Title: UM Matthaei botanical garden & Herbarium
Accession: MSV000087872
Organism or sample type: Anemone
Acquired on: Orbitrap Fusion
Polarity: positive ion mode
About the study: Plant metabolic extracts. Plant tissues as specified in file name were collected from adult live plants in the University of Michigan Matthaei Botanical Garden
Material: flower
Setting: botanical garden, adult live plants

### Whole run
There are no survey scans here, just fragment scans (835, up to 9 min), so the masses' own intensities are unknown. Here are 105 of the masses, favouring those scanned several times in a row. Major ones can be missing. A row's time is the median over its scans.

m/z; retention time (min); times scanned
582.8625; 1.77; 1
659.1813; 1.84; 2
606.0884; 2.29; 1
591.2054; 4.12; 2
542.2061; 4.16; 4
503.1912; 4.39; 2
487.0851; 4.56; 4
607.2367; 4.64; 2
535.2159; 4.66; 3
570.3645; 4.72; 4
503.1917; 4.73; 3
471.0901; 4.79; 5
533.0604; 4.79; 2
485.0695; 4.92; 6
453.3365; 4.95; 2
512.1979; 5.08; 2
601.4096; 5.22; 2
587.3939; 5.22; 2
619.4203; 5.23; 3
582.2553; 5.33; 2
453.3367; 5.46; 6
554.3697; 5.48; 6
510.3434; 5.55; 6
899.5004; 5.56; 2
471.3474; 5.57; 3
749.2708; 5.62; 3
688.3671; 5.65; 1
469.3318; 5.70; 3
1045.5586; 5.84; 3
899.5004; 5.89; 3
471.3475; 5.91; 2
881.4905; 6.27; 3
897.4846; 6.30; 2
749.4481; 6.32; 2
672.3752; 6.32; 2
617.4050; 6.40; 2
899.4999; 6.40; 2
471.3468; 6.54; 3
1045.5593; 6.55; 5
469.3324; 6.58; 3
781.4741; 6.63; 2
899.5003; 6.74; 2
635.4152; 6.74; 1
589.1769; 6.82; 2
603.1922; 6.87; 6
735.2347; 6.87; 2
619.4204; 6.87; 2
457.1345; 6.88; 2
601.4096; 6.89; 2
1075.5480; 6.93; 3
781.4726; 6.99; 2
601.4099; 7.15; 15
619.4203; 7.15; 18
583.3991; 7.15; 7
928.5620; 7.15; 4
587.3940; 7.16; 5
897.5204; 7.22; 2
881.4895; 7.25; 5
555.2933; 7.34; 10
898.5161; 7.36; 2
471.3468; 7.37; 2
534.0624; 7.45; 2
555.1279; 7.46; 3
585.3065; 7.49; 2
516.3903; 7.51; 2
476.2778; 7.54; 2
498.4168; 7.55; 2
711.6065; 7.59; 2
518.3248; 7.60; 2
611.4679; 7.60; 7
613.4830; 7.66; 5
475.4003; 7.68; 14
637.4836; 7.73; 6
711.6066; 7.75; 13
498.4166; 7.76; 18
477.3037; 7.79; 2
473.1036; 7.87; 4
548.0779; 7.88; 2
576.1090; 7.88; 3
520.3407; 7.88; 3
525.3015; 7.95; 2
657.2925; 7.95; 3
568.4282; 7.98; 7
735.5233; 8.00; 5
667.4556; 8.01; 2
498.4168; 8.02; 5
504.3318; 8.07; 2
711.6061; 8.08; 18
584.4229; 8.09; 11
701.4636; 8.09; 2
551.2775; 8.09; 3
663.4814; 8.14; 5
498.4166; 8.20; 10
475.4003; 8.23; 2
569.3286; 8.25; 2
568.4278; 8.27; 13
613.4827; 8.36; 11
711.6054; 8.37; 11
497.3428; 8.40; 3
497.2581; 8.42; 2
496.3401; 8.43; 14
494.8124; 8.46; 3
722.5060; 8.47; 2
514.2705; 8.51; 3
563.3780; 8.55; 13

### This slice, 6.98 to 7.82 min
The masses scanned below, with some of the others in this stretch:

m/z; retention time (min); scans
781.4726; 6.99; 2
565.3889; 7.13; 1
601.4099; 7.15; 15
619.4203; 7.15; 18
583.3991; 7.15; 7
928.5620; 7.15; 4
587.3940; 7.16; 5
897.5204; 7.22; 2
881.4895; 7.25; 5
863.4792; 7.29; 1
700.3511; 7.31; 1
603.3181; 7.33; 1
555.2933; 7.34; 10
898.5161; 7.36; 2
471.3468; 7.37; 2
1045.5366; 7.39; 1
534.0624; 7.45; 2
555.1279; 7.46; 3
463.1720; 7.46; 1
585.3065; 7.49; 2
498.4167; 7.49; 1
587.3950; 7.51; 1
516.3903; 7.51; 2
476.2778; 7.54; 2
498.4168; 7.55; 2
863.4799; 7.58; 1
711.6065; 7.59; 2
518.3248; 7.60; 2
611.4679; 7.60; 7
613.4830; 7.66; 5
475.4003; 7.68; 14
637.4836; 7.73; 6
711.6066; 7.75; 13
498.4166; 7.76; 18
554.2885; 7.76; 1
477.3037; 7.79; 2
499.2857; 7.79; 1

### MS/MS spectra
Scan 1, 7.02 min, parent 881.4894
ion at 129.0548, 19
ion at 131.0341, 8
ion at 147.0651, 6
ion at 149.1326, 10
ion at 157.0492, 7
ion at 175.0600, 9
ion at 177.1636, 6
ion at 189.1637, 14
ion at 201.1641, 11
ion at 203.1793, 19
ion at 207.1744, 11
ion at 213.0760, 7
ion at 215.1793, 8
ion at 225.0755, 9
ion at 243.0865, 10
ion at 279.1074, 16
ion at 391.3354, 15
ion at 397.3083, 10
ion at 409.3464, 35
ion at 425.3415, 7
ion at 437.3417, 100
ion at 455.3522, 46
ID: Ion formula C46H73O16+; adduct and structure open. (p = 0.97). Class: Prenol lipids.
Assigned peaks:
  455.3522 C30H47O3+
  437.3417 C30H45O2+
  425.3415 C29H45O2+
  409.3464 C29H45O+
  391.3354 C29H43+
  279.1074 C11H19O8+
  243.0865 C11H15O6+
  225.0755 C11H13O5+
  215.1793 C16H23+
  213.0760 C10H13O5+
  207.1744 C14H23O+
  203.1793 C15H23+
  201.1641 C15H21+
  189.1637 C14H21+
  177.1636 C13H21+
  175.0600 C7H11O5+
  157.0492 C7H9O4+
  149.1326 C11H17+
  147.0651 C6H11O4+
  131.0341 C5H7O4+
  129.0548 C6H9O3+

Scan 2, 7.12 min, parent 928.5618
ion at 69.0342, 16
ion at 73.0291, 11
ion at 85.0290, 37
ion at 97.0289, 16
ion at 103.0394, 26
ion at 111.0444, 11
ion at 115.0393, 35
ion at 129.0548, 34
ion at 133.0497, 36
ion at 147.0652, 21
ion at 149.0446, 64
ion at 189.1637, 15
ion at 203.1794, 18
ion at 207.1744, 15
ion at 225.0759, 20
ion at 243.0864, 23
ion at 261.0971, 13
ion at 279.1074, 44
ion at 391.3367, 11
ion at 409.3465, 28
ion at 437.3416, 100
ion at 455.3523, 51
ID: C48H82NO16+; most likely C48H78O16 as [M+NH4]+. No structure assigned. (p = 0.85).
Assigned peaks:
  455.3523 C30H47O3+
  437.3416 C30H45O2+
  409.3465 C29H45O+
  391.3367 C29H43+
  279.1074 C11H19O8+
  261.0971 C11H17O7+
  243.0864 C11H15O6+
  225.0759 C11H13O5+
  207.1744 C14H23O+
  203.1794 C15H23+
  189.1637 C14H21+
  149.0446 C5H9O5+
  147.0652 C6H11O4+
  133.0497 C5H9O4+
  129.0548 C6H9O3+
  115.0393 C5H7O3+
  111.0444 C6H7O2+
  103.0394 C4H7O3+
  97.0289 C5H5O2+
  85.0290 C4H5O2+
  73.0291 C3H5O2+
  69.0342 C4H5O+

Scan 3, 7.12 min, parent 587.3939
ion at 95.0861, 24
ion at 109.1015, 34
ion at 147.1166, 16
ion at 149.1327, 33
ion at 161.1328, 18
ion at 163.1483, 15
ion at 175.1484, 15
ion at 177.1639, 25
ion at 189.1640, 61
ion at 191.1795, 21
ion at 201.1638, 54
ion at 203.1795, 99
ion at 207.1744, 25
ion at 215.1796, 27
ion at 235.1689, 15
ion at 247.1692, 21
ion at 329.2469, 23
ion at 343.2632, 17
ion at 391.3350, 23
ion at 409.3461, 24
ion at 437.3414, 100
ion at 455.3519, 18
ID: Ion formula C35H55O7+; adduct and structure open. (p = 0.92). Class: Prenol lipids.
Assigned peaks:
  455.3519 C30H47O3+
  437.3414 C30H45O2+
  409.3461 C29H45O+
  391.3350 C29H43+
  343.2632 C23H35O2+
  329.2469 C22H33O2+
  247.1692 C16H23O2+
  235.1689 C15H23O2+
  215.1796 C16H23+
  207.1744 C14H23O+
  203.1795 C15H23+
  201.1638 C15H21+
  191.1795 C14H23+
  189.1640 C14H21+
  177.1639 C13H21+
  175.1484 C13H19+
  163.1483 C12H19+
  161.1328 C12H17+
  149.1327 C11H17+
  147.1166 C11H15+
  109.1015 C8H13+
  95.0861 C7H11+

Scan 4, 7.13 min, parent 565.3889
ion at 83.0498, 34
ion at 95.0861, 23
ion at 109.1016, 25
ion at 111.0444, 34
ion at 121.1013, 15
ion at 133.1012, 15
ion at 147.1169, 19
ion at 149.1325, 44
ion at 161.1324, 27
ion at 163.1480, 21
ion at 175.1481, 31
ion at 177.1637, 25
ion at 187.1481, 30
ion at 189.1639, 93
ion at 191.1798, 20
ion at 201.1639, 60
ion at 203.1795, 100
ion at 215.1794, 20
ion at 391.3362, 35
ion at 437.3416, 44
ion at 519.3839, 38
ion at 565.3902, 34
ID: Best ion formula, uncertain: C36H53O5+. (p = 0.70).
Assigned peaks:
  565.3902 C36H53O5+ (precursor)
  519.3839 C35H51O3+
  437.3416 C30H45O2+
  391.3362 C29H43+
  215.1794 C16H23+
  203.1795 C15H23+
  201.1639 C15H21+
  191.1798 C14H23+
  189.1639 C14H21+
  187.1481 C14H19+
  177.1637 C13H21+
  175.1481 C13H19+
  163.1480 C12H19+
  161.1324 C12H17+
  149.1325 C11H17+
  147.1169 C11H15+
  133.1012 C10H13+
  121.1013 C9H13+
  111.0444 C6H7O2+
  109.1016 C8H13+
  95.0861 C7H11+
  83.0498 C5H7O+

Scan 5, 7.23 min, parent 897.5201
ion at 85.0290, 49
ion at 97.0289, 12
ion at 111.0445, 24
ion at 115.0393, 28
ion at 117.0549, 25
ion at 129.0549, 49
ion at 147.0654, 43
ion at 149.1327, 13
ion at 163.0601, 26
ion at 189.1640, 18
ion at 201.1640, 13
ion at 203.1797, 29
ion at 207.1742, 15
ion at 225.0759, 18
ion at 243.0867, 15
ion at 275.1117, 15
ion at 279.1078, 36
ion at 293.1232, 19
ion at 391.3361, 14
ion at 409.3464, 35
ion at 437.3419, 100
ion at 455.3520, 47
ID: Tentatively CC1OC(OC2C(O)C(C)OC(OC3C(OC4CCC5(C)C(CCC6(C)C5CC=C5C7CC(C)(C)CCC7(C(=O)O)CCC56C)C4(C)CO)OCC(O)C3O)C2O)C(O)C(O)C1O or a related isomer (C47H76O16, [M+H]+). (p = 0.52). Class: Prenol lipids.
Assigned peaks:
  455.3520 C30H47O3+
  437.3419 C30H45O2+
  409.3464 C29H45O+
  391.3361 C29H43+
  293.1232 C12H21O8+
  279.1078 C11H19O8+
  275.1117 C12H19O7+
  243.0867 C11H15O6+
  225.0759 C11H13O5+
  207.1742 C14H23O+
  203.1797 C15H23+
  201.1640 C15H21+
  189.1640 C14H21+
  163.0601 C6H11O5+
  149.1327 C11H17+
  147.0654 C6H11O4+
  129.0549 C6H9O3+
  117.0549 C5H9O3+
  115.0393 C5H7O3+
  111.0445 C6H7O2+
  97.0289 C5H5O2+
  85.0290 C4H5O2+
Chance of each structure for C47H76O16 [M+H]+:
  CC1OC(OC2C(O)C(C)OC(OC3C(OC4CCC5(C)C(CCC6(C)C5CC=C5C7CC(C)(C)CCC7(C(=O)O)CCC56C)C4(C)CO)OCC(O)C3O)C2O)C(O)C(O)C1O (0.24)
  none of these (0.76)

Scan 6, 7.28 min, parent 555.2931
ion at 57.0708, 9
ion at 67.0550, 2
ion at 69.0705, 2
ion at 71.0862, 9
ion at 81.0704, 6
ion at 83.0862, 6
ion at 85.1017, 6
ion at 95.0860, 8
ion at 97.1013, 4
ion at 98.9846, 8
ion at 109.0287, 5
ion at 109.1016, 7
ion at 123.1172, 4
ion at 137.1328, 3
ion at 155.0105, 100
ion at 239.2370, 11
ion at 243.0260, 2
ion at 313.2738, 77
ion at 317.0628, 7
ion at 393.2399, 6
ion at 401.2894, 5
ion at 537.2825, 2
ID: Likely the lipid LPI 16:0 (C25H49O12P, [M+H-H2O]+). (p = 0.72).
Assigned peaks:
  401.2894 C22H41O6+
  393.2399 C19H38O6P+
  317.0628 C9H18O10P+
  313.2738 C19H37O3+
  239.2370 C16H31O+
  155.0105 C3H8O5P+
  123.1172 C9H15+
  109.1016 C8H13+
  109.0287 C6H5O2+
  98.9846 H4O4P+
  95.0860 C7H11+
  85.1017 C6H13+
  83.0862 C6H11+
  81.0704 C6H9+
  71.0862 C5H11+
  57.0708 C4H9+

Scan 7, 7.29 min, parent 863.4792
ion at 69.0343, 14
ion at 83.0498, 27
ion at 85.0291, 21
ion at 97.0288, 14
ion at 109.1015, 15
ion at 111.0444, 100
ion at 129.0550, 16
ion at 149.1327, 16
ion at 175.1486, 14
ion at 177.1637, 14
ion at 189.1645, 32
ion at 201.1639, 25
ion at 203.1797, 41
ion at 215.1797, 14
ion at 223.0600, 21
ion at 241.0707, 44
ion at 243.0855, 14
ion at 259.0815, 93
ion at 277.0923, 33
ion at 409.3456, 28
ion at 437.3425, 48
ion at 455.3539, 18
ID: Best ion formula, uncertain: C46H71O15+. (p = 0.77).
Assigned peaks:
  455.3539 C30H47O3+
  437.3425 C30H45O2+
  409.3456 C29H45O+
  277.0923 C11H17O8+
  259.0815 C11H15O7+
  243.0855 C11H15O6+
  241.0707 C11H13O6+
  223.0600 C11H11O5+
  215.1797 C16H23+
  203.1797 C15H23+
  201.1639 C15H21+
  189.1645 C14H21+
  177.1637 C13H21+
  175.1486 C13H19+
  149.1327 C11H17+
  129.0550 C6H9O3+
  111.0444 C6H7O2+
  109.1015 C8H13+
  97.0288 C5H5O2+
  85.0291 C4H5O2+
  83.0498 C5H7O+
  69.0343 C4H5O+

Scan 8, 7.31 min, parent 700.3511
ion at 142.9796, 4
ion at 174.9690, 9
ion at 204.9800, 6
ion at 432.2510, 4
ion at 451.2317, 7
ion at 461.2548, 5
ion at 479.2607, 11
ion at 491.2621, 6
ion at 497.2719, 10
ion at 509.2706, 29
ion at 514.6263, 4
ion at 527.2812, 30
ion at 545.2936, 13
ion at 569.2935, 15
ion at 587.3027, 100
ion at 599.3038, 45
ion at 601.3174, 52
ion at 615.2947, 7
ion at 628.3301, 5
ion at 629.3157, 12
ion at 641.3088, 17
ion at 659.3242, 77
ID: Ranked ion formulas (unconfirmed): C38H54NO9S+ 0.14. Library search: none.

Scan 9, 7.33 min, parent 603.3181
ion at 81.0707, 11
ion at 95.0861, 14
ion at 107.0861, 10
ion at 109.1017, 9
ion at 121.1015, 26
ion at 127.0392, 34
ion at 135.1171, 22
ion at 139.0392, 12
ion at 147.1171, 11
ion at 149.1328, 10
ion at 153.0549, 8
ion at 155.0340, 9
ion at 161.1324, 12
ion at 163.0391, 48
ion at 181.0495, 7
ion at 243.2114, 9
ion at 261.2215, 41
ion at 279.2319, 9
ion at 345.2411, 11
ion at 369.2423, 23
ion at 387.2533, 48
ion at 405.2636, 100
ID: By mass alone: 161.1324 C12H17+, 153.0549 C8H9O3+, 149.1328 C11H17+, 147.1171 C11H15+, 139.0392 C7H7O3+, 135.1171 C10H15+, 127.0392 C6H7O3+, 121.1015 C9H13+, 109.1017 C8H13+, 107.0861 C8H11+, 95.0861 C7H11+, 81.0707 C6H9+. Ranked ion formulas (unconfirmed): C33H47O10+ 0.37. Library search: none.

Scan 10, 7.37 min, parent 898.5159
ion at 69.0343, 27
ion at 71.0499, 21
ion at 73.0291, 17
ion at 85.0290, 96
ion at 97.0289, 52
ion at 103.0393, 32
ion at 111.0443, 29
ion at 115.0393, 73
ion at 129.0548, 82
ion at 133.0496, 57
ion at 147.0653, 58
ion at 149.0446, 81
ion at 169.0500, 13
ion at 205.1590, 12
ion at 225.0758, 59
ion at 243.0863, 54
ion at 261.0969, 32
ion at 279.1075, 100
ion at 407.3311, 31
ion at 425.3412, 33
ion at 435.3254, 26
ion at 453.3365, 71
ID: C46H76NO16+; most likely C46H72O16 as [M+NH4]+. No structure assigned. (p = 0.99). Class: Prenol lipids.
Assigned peaks:
  453.3365 C30H45O3+
  435.3254 C30H43O2+
  425.3412 C29H45O2+
  407.3311 C29H43O+
  279.1075 C11H19O8+
  261.0969 C11H17O7+
  243.0863 C11H15O6+
  225.0758 C11H13O5+
  205.1590 C14H21O+
  169.0500 C8H9O4+
  149.0446 C5H9O5+
  147.0653 C6H11O4+
  133.0496 C5H9O4+
  129.0548 C6H9O3+
  115.0393 C5H7O3+
  111.0443 C6H7O2+
  103.0393 C4H7O3+
  97.0289 C5H5O2+
  85.0290 C4H5O2+
  73.0291 C3H5O2+
  71.0499 C4H7O+
  69.0343 C4H5O+

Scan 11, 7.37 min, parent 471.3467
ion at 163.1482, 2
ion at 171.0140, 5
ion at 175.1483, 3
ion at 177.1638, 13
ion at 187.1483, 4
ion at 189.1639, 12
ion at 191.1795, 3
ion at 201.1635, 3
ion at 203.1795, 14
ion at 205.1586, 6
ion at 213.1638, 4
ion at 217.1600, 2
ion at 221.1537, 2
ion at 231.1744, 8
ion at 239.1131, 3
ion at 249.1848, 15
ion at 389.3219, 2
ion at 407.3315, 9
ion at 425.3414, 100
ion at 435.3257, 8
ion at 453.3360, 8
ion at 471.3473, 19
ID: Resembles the [M+H]+ spectrum of Ursolic acid (CC1CCC2(C(=O)O)CCC3(C)C(=CCC4C5(C)CCC(O)C(C)(C)C5CCC43C)C2C1C, m/z 457.3676); the precursor differs by +O -H2. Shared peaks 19, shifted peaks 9. That gives C30H46O4 ([M+H]+). The formula is firmer than the structure.
Assigned peaks:
  471.3473 C30H47O4+ (precursor)
  453.3360 C30H45O3+
  425.3414 C29H45O2+
  407.3315 C29H43O+
  249.1848 C16H25O2+
  231.1744 C16H23O+
  221.1537 C14H21O2+
  217.1600 C15H21O+
  205.1586 C14H21O+
  203.1795 C15H23+
  201.1635 C15H21+
  191.1795 C14H23+
  189.1639 C14H21+
  187.1483 C14H19+
  177.1638 C13H21+
  175.1483 C13H19+
  163.1482 C12H19+

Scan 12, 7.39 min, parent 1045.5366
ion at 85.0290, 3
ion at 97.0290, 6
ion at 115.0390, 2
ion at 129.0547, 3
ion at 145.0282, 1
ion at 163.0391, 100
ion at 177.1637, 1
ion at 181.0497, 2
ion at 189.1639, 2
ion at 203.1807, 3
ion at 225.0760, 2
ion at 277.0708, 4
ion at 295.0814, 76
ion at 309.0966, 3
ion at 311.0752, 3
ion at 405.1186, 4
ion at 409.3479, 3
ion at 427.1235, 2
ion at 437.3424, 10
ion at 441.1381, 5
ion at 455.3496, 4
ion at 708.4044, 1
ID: Ion formula C55H81O19+; adduct and structure open. (p = 0.98). Class: Prenol lipids.
Assigned peaks:
  441.1381 C20H25O11+
  437.3424 C30H45O2+
  405.1186 C20H21O9+
  295.0814 C14H15O7+
  277.0708 C14H13O6+
  163.0391 C9H7O3+
  97.0290 C5H5O2+

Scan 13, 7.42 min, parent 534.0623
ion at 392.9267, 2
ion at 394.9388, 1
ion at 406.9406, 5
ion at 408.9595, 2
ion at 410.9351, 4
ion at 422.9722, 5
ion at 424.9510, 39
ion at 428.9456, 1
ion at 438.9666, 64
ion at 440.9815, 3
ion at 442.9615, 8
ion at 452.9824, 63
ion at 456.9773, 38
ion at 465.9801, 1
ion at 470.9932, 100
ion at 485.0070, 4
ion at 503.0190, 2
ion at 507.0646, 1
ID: Likely inorganic or metal-containing ion. (p = 0.80)

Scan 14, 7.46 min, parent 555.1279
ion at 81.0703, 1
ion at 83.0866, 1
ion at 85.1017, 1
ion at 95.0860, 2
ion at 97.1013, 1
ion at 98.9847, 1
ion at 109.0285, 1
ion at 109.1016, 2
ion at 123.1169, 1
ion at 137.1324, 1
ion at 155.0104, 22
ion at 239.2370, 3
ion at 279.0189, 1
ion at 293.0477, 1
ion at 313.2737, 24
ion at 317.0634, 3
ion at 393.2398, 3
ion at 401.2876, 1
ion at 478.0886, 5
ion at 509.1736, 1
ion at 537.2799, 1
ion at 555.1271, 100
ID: Best ion formula, uncertain: C31H23O10+. This scan alone may not settle the call.

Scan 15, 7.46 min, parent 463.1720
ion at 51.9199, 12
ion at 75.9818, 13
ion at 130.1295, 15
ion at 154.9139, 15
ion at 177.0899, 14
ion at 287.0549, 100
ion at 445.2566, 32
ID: Best ion formula, uncertain: C25H28NaO7+. This ion alone may not settle the call.

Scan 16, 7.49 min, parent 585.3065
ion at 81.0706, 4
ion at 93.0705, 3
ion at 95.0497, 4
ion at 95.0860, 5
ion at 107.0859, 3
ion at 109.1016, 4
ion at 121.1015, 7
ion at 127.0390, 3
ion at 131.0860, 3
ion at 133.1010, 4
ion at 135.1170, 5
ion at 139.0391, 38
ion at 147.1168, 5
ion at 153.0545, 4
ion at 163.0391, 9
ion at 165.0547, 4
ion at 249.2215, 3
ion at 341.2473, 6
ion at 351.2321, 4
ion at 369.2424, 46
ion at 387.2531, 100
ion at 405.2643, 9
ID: Ranked ion formulas (unconfirmed): C33H45O9+ 0.78. Under C33H45O9+: assigned ions: 405.2643 C24H37O5+, 387.2531 C24H35O4+, 369.2424 C24H33O3+, 351.2321 C24H31O2+, 341.2473 C23H33O2+, 165.0547 C9H9O3+, 163.0391 C9H7O3+, 147.1168 C11H15+, 139.0391 C7H7O3+, 135.1170 C10H15+, 121.1015 C9H13+, 95.0860 C7H11+. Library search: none.

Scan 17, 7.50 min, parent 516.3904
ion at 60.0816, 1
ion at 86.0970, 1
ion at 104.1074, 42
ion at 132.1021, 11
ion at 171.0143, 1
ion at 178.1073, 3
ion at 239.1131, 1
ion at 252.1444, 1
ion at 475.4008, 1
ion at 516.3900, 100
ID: Tentatively LDGCC 18:1, CCCCCCCCC=CCCCCCCCC(=O)OCC(O)COC(OCC[N+](C)(C)C)C(=O)[O-] or a related isomer (C28H53NO7, [M+H]+). (p = 0.63).
Assigned peaks:
  516.3900 C28H54NO7+ (precursor)
  178.1073 C7H16NO4+
  132.1021 C6H14NO2+
  104.1074 C5H14NO+

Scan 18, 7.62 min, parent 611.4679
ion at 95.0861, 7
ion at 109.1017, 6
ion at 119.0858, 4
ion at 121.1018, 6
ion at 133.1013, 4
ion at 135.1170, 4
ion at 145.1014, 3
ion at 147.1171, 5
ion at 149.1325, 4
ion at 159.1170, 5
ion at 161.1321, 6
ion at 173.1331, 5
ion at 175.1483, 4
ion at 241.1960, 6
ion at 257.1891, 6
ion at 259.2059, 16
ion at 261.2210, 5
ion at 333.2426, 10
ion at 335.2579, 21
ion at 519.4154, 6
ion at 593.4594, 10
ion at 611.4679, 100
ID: Ion formula C39H63O5+; adduct and structure open. (p = 0.99).
Assigned peaks:
  611.4679 C39H63O5+ (precursor)
  593.4594 C39H61O4+
  335.2579 C21H35O3+
  333.2426 C21H33O3+
  261.2210 C18H29O+
  259.2059 C18H27O+
  257.1891 C18H25O+
  241.1960 C18H25+
  175.1483 C13H19+
  173.1331 C13H17+
  161.1321 C12H17+
  159.1170 C12H15+
  149.1325 C11H17+
  147.1171 C11H15+
  145.1014 C11H13+
  135.1170 C10H15+
  133.1013 C10H13+
  121.1018 C9H13+
  119.0858 C9H11+
  109.1017 C8H13+
  95.0861 C7H11+

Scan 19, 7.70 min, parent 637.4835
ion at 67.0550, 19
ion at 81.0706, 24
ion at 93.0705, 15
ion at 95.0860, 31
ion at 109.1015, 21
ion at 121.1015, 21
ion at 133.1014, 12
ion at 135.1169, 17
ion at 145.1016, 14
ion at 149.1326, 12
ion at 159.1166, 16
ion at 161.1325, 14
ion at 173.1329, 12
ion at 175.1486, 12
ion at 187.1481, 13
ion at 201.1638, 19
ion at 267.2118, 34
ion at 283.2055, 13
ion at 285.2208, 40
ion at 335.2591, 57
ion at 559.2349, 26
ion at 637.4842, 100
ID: C41H65O5+; most likely C41H64O5 as [M+H]+. No structure assigned. (p = 0.90). Class: Glycerolipids.
Assigned peaks:
  637.4842 C41H65O5+ (precursor)
  335.2591 C21H35O3+
  285.2208 C20H29O+
  283.2055 C20H27O+
  267.2118 C20H27+
  201.1638 C15H21+
  187.1481 C14H19+
  175.1486 C13H19+
  173.1329 C13H17+
  161.1325 C12H17+
  159.1166 C12H15+
  149.1326 C11H17+
  145.1016 C11H13+
  135.1169 C10H15+
  133.1014 C10H13+
  121.1015 C9H13+
  109.1015 C8H13+
  95.0860 C7H11+
  93.0705 C7H9+
  81.0706 C6H9+
  67.0550 C5H7+

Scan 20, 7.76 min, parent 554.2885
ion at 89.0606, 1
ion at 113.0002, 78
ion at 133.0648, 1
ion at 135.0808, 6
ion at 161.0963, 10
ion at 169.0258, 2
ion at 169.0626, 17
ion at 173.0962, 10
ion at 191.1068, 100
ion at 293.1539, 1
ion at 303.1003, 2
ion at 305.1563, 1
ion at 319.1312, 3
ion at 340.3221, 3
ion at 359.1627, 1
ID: Best ion formula, uncertain: C28H45NO8P+. (p = 0.54).
Assigned peaks:
  191.1068 C12H15O2+
  173.0962 C12H13O+
  169.0626 C5H14O4P+
  161.0963 C11H13O+
  135.0808 C9H11O+
  113.0002 CH6O4P+

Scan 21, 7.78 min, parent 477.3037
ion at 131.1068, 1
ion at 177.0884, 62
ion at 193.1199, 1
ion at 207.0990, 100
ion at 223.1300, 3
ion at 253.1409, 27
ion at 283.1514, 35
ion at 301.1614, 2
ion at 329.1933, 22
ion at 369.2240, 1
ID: No confident formula. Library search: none.

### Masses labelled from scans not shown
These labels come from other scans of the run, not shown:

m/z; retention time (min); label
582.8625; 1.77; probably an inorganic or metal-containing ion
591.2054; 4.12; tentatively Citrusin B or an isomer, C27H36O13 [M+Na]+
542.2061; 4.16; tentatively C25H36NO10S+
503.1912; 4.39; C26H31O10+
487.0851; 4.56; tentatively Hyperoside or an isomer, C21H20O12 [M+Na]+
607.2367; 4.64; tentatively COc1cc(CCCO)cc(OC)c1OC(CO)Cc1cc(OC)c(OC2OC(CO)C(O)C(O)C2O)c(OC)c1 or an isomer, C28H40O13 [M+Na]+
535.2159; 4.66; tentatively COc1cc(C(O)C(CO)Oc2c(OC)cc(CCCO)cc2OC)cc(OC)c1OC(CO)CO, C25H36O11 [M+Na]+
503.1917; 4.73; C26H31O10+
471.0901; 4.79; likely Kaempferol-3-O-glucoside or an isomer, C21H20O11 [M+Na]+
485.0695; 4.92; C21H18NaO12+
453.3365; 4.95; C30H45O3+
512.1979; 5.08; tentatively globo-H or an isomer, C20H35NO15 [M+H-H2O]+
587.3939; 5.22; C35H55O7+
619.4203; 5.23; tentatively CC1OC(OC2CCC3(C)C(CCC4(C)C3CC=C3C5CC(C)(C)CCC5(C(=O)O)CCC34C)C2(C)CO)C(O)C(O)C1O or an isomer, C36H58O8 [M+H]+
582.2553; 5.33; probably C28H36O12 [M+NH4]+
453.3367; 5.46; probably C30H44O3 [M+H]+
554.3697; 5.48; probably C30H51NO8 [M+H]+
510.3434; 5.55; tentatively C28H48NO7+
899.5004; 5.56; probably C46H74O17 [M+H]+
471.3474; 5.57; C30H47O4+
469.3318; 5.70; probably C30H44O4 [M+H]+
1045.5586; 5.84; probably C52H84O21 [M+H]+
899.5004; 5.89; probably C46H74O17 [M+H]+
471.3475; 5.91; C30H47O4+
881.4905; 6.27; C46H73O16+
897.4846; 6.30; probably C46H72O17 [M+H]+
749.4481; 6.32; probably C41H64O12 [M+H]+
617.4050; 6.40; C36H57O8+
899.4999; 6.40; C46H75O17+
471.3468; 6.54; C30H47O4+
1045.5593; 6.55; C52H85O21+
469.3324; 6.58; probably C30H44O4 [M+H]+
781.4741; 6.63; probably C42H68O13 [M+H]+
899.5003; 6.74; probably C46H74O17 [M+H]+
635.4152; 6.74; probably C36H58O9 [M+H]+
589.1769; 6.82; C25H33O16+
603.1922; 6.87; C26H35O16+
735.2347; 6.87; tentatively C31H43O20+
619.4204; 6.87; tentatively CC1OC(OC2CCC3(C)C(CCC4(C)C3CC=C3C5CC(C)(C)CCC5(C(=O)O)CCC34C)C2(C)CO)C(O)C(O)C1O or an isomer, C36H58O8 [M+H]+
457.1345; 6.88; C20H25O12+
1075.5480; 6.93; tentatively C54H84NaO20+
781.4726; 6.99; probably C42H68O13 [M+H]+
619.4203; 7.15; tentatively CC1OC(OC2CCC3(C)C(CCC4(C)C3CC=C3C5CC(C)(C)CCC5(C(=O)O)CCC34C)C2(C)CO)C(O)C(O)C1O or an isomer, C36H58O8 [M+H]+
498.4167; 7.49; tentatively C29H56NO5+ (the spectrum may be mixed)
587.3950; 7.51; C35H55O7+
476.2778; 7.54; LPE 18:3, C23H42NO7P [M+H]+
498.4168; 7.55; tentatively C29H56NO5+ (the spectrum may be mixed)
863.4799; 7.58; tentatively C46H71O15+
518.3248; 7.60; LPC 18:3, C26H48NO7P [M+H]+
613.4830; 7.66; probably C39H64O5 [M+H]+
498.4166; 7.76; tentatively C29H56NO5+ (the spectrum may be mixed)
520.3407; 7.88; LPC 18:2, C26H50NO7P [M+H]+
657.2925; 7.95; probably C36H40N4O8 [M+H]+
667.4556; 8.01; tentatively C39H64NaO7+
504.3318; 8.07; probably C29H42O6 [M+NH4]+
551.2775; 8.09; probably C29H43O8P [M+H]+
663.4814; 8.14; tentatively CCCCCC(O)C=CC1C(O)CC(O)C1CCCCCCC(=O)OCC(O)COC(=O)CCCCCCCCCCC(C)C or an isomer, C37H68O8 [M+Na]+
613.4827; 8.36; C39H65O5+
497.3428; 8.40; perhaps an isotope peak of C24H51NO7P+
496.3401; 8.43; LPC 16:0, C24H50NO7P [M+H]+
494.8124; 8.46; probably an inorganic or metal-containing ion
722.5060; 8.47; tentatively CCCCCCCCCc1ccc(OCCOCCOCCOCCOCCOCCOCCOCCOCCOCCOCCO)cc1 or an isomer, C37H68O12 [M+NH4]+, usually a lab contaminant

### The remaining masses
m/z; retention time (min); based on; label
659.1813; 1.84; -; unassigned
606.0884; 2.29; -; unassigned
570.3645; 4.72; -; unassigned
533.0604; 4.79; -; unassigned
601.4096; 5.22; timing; probably [M+H-H2O]+ of the molecule that gives 619.4203 (C36H58O8)
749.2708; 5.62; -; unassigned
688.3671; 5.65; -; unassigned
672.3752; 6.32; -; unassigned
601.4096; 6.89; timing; probably [M+H-H2O]+ of the molecule that gives 619.4204 (C36H58O8)
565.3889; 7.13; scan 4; tentatively C36H53O5+
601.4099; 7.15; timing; probably [M+H-H2O]+ of the molecule that gives 619.4203 (C36H58O8)
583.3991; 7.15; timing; probably [M+H-2H2O]+ of the molecule that gives 619.4203 (C36H58O8)
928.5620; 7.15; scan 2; probably C48H78O16 [M+NH4]+
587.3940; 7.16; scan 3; C35H55O7+
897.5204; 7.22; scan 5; tentatively CC1OC(OC2C(O)C(C)OC(OC3C(OC4CCC5(C)C(CCC6(C)C5CC=C5C7CC(C)(C)CCC7(C(=O)O)CCC56C)C4(C)CO)OCC(O)C3O)C2O)C(O)C(O)C1O or an isomer, C47H76O16 [M+H]+
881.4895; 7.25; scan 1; C46H73O16+
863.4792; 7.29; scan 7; tentatively C46H71O15+
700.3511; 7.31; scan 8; unassigned
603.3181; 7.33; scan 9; unassigned
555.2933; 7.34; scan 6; likely LPI 16:0, C25H49O12P [M+H-H2O]+
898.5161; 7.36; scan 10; probably C46H72O16 [M+NH4]+
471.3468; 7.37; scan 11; probably C30H46O4 [M+H]+
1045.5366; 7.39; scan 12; C55H81O19+
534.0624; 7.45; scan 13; probably an inorganic or metal-containing ion
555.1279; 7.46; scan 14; tentatively C31H23O10+
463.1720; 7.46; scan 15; tentatively C25H28NaO7+
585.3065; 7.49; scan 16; unassigned
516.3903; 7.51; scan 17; tentatively LDGCC 18:1 or an isomer, C28H53NO7 [M+H]+
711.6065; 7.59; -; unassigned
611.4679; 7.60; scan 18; C39H63O5+
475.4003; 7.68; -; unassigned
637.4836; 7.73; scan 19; probably C41H64O5 [M+H]+
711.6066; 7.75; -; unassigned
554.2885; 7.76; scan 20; tentatively C28H45NO8P+
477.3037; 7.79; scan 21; unassigned
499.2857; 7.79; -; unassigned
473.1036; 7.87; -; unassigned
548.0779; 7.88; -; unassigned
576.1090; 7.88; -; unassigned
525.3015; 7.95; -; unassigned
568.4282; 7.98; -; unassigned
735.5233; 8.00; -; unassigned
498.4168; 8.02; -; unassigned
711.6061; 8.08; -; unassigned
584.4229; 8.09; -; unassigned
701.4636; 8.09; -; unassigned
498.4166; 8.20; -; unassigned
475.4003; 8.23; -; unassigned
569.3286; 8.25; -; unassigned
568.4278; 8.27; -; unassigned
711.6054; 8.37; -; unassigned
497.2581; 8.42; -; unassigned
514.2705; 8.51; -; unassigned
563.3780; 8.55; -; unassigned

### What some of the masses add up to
- At 5.23 min, 2 masses probably come from one molecule, tentatively CC1OC(OC2CCC3(C)C(CCC4(C)C3CC=C3C5CC(C)(C)CCC5(C(=O)O)CCC34C)C2(C)CO)C(O)C(O)C1O or an isomer (C36H58O8): 619.4203 [M+H]+ and 601.4096 [M+H-H2O]+.
- At 6.87 min, 2 masses probably come from one molecule, tentatively CC1OC(OC2CCC3(C)C(CCC4(C)C3CC=C3C5CC(C)(C)CCC5(C(=O)O)CCC34C)C2(C)CO)C(O)C(O)C1O or an isomer (C36H58O8): 619.4204 [M+H]+ and 601.4096 [M+H-H2O]+.
- At 7.15 min, 3 masses probably come from one molecule, tentatively CC1OC(OC2CCC3(C)C(CCC4(C)C3CC=C3C5CC(C)(C)CCC5(C(=O)O)CCC34C)C2(C)CO)C(O)C(O)C1O or an isomer (C36H58O8): 619.4203 [M+H]+, 601.4099 [M+H-H2O]+ and 583.3991 [M+H-2H2O]+.